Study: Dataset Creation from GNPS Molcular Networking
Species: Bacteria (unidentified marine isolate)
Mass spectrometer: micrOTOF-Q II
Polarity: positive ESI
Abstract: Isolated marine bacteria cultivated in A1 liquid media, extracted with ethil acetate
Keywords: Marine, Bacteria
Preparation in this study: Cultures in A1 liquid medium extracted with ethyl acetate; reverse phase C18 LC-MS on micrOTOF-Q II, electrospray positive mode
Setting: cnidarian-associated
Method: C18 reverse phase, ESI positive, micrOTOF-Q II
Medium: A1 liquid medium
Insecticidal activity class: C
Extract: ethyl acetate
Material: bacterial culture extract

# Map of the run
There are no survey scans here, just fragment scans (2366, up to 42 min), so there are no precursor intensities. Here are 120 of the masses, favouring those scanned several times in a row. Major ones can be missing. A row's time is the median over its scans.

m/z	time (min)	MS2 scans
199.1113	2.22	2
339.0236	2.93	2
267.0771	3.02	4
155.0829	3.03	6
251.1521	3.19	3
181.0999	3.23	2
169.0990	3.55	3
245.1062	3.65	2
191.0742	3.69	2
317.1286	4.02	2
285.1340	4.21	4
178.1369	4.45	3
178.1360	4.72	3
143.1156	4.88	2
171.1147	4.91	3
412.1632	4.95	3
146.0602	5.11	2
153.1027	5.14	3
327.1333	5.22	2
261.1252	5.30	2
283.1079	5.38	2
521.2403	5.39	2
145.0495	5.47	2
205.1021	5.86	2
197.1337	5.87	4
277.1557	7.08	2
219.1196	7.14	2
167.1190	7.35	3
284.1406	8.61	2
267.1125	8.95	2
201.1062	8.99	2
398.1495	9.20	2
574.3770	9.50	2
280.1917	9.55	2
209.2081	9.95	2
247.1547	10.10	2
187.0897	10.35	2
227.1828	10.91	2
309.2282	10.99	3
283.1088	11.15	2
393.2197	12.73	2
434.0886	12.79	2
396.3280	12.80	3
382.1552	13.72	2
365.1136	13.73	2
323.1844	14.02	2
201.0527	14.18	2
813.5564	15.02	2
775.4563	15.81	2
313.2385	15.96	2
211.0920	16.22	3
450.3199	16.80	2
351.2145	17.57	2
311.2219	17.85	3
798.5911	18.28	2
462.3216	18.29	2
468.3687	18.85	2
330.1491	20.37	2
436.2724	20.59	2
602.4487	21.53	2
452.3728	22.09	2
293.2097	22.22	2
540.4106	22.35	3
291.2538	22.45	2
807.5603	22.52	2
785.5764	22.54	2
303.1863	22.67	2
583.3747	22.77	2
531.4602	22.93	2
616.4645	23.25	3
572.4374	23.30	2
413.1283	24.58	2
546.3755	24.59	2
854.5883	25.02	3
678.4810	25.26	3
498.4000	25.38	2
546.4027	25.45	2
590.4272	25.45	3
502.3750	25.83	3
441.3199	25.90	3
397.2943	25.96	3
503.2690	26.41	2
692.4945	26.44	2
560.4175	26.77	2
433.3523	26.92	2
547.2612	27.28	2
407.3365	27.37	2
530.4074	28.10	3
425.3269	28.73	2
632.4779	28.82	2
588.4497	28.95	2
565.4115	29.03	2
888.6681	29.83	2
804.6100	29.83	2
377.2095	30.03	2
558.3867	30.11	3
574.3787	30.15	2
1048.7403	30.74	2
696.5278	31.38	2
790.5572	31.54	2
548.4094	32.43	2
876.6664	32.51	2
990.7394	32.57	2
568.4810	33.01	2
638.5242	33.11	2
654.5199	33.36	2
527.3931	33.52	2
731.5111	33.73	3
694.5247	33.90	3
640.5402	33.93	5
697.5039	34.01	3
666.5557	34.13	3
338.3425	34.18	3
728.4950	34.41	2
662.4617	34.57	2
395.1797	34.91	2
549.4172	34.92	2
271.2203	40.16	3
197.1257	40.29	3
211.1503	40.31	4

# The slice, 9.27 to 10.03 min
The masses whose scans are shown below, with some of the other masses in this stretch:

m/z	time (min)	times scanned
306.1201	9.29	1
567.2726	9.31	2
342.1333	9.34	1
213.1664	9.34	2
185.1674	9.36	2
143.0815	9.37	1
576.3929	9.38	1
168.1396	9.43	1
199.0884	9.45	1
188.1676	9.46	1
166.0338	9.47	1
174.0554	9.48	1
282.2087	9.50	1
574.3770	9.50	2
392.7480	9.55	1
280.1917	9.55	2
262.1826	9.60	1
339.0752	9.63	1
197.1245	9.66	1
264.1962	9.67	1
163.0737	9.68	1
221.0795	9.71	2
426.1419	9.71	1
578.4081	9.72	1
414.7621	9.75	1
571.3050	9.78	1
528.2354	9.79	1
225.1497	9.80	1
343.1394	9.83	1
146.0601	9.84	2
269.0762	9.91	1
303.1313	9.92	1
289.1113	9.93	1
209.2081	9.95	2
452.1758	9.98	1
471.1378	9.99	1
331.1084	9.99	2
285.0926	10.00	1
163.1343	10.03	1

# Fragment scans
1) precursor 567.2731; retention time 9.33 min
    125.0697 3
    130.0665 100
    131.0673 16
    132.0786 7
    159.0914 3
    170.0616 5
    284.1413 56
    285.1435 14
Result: Ion formula C32H35N6O4+; adduct and structure open.

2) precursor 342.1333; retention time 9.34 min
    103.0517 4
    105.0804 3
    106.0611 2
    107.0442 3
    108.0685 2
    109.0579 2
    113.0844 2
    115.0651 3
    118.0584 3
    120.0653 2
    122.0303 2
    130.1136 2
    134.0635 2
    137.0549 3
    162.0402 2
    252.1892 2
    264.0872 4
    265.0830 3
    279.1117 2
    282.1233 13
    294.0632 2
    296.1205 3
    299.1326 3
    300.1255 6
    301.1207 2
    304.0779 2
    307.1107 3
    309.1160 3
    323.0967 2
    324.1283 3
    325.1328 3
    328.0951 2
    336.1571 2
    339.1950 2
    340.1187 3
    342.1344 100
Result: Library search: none. No formula scored well. Fragments with one fitting formula: 120.0653 C4H10NO3+.

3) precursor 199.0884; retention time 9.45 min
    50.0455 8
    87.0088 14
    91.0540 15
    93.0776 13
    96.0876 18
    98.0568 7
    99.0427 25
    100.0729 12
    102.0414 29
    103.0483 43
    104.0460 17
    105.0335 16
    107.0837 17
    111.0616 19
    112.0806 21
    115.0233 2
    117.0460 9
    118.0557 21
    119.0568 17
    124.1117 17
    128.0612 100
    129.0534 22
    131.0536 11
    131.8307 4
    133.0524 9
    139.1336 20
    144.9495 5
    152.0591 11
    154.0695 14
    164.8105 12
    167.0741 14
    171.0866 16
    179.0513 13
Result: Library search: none. No formula scored well. Fragments with one fitting formula: 124.1117 C8H14N+, 91.0540 C7H7+. Possible markers: 91.0540 (benzyl or tropylium).

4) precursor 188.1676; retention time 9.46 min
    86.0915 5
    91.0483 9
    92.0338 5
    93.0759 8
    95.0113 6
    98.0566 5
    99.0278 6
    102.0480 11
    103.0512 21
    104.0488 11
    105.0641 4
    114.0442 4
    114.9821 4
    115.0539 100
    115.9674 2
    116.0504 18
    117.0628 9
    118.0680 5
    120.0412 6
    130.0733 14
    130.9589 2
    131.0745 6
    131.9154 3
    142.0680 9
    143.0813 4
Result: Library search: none. No formula scored well.

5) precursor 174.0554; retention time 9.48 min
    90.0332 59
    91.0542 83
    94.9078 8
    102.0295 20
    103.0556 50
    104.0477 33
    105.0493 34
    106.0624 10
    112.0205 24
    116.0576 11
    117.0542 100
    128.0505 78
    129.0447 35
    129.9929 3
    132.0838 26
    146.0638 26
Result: Ion C10H8NO2+, likely [M+H]+ of C10H7NO2; structure open.

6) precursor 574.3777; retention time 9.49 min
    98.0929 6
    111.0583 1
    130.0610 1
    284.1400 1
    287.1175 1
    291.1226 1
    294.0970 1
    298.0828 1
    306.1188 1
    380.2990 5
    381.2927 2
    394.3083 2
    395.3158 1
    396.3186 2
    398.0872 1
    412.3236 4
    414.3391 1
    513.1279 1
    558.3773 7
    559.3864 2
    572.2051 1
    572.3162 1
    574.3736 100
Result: Ion C33H52NO7+, likely [M+H]+ of C33H51NO7; structure open.

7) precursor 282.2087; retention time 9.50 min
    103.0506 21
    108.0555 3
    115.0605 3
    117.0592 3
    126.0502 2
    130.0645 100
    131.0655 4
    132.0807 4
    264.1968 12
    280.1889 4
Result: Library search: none. Ranked ion formulas (unconfirmed): C16H28NO3+, score 0.77. Top candidate: [M+H]+ of C16H27NO3. Under C16H28NO3+: fragment formulas: 132.0807 C9H10N+, 130.0645 C9H8N+. Precursor loses H2O to 264.1968.

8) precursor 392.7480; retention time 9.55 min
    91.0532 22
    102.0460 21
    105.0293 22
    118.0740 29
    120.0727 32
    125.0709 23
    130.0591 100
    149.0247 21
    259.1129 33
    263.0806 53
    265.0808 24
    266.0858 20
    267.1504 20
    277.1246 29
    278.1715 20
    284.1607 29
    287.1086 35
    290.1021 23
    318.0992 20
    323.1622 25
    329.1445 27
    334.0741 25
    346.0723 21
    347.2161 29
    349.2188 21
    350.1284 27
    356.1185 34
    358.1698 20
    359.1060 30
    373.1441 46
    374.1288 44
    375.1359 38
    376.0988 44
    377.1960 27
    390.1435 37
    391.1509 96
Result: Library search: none. No formula scored well. Fragments with one fitting formula: 125.0709 C6H9N2O+, 91.0532 C7H7+. Possible markers: 91.0532 (benzyl or tropylium).

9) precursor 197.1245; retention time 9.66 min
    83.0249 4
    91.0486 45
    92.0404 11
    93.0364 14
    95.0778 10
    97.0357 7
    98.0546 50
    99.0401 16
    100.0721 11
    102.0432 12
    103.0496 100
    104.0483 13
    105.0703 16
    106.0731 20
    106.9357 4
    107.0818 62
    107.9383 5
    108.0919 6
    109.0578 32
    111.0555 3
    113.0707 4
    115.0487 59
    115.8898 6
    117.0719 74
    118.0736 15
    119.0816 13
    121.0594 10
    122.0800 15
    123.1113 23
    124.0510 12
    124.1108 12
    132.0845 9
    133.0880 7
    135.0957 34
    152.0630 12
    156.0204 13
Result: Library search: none. No formula scored well. Fragments with one fitting formula: 122.0800 C4H12NO3+, 103.0496 C3H7N2O2+.

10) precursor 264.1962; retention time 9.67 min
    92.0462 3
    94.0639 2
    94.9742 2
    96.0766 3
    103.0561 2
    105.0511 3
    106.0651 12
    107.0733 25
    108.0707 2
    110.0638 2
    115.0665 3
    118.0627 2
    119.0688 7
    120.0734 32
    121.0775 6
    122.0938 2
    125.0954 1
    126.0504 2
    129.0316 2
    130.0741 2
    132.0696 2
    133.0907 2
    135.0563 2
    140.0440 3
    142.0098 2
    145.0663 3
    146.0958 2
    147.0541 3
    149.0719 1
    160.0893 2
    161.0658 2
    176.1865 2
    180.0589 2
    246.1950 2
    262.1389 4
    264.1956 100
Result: Tentative composition C16H26NO2+.

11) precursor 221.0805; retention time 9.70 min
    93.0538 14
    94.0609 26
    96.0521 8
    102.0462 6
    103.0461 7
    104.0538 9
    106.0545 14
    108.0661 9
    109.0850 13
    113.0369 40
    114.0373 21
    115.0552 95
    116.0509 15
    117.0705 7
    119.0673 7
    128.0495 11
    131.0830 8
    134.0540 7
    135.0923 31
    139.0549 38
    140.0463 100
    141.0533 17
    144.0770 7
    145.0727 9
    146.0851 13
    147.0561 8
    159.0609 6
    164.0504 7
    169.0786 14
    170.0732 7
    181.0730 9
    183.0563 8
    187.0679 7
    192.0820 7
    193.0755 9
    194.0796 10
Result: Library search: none. No formula scored well. Fragments with one fitting formula: 128.0495 C9H6N+.

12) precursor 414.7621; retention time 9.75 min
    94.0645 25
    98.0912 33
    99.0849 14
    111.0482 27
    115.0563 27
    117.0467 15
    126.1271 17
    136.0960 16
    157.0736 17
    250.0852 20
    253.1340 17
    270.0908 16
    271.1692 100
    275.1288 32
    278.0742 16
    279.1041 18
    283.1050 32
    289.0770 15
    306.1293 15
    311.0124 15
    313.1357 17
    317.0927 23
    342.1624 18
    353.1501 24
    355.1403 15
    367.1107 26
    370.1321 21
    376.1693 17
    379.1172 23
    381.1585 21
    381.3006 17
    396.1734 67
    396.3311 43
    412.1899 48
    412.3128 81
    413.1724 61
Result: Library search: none. No formula scored well. Fragments with one fitting formula: 136.0960 C5H14NO3+, 126.1271 C8H16N+, 94.0645 C6H8N+.

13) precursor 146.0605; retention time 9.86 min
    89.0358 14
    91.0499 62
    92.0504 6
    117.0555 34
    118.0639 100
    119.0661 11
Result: Ion formula C9H8NO+; adduct and structure open. A better scan would help confirm this. Much of the strong signal is not assigned to this ion.

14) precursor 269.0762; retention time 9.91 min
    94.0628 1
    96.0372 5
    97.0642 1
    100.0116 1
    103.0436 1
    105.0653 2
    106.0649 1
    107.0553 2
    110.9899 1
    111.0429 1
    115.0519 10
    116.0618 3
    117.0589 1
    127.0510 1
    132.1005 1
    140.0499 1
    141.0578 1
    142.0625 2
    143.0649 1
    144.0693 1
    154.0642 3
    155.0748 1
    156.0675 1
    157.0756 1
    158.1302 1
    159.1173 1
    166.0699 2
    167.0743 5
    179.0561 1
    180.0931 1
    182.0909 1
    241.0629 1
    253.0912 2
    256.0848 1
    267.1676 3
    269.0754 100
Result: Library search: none. No formula scored well. Fragments with one fitting formula: 140.0499 C10H6N+, 106.0649 C7H8N+, 105.0653 C3H9N2O2+.

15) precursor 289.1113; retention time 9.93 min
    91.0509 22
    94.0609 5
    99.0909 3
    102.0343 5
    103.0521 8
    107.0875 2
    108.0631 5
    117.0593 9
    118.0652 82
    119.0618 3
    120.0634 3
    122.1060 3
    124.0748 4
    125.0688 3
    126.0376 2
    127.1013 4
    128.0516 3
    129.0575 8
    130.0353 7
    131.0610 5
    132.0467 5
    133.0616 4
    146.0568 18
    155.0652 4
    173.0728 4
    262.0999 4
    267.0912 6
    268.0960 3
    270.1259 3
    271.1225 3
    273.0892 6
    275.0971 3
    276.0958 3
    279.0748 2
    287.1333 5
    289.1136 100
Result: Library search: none. No formula scored well. Fragments with one fitting formula: 118.0652 C8H8N+, 102.0343 C7H4N+.

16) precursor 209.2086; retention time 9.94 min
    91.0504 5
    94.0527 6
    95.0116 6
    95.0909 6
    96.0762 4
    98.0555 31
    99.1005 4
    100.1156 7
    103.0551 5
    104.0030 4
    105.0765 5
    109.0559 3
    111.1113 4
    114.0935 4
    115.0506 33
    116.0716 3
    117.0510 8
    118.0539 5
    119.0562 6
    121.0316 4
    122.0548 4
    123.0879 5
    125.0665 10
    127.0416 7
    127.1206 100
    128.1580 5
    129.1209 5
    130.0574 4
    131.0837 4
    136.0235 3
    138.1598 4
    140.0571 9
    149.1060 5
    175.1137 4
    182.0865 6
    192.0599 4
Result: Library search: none. No formula scored well.

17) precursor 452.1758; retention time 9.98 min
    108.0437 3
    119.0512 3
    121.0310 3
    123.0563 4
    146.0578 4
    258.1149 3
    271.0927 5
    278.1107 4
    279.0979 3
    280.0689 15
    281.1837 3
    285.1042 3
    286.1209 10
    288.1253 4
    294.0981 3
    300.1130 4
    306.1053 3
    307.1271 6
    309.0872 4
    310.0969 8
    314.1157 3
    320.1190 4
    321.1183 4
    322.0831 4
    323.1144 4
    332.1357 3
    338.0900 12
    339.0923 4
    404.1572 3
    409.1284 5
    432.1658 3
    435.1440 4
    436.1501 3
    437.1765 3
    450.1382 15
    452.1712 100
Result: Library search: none. No formula scored well. Precursor loses NH3 to 435.1440, HF to 432.1658.

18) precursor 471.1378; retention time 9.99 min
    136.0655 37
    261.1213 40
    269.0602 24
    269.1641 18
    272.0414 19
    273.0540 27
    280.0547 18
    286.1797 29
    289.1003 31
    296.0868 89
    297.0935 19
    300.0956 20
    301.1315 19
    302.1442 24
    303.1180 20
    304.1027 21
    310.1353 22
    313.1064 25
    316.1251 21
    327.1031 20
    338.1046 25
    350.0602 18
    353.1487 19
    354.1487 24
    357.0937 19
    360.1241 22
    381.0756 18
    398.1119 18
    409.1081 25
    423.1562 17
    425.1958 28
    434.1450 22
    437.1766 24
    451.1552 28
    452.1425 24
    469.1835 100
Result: Tentative composition C23H23N2O9+. A better scan would help confirm this.

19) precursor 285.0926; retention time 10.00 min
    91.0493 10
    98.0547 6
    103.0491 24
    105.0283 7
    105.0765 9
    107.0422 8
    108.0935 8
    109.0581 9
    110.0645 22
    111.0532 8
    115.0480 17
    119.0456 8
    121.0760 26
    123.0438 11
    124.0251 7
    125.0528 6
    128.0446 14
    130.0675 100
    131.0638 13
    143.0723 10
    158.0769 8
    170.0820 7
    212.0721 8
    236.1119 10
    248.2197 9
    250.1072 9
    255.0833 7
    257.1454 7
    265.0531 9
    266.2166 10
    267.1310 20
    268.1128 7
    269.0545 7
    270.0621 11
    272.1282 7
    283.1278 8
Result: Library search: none. No formula scored well. Fragments with one fitting formula: 123.0438 C7H7O2+, 103.0491 C3H7N2O2+.

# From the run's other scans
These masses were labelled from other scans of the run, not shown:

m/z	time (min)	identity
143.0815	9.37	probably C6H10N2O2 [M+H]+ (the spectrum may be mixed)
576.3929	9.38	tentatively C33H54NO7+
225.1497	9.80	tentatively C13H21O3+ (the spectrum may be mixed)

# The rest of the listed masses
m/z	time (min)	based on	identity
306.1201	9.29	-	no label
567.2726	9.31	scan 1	probably C32H35N6O4+
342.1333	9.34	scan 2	no label
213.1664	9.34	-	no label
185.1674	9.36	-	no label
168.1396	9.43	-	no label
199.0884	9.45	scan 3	no label
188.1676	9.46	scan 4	no label
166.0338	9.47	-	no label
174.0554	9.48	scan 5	probably C10H7NO2 [M+H]+
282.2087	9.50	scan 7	no label
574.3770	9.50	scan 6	probably C33H51NO7 [M+H]+
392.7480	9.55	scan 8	no label
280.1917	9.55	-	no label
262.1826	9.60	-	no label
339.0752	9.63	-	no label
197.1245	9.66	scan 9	no label
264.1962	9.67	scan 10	tentatively C16H26NO2+
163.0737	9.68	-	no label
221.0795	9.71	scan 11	no label
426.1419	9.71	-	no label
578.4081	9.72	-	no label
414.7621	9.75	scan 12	no label
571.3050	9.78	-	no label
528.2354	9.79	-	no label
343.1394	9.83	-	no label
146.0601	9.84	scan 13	probably C9H8NO+ (the spectrum may be mixed)
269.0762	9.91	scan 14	no label
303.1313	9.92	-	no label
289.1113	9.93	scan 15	no label
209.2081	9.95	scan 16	no label
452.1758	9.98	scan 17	no label
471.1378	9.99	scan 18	tentatively C23H23N2O9+
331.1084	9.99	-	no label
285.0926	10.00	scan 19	no label
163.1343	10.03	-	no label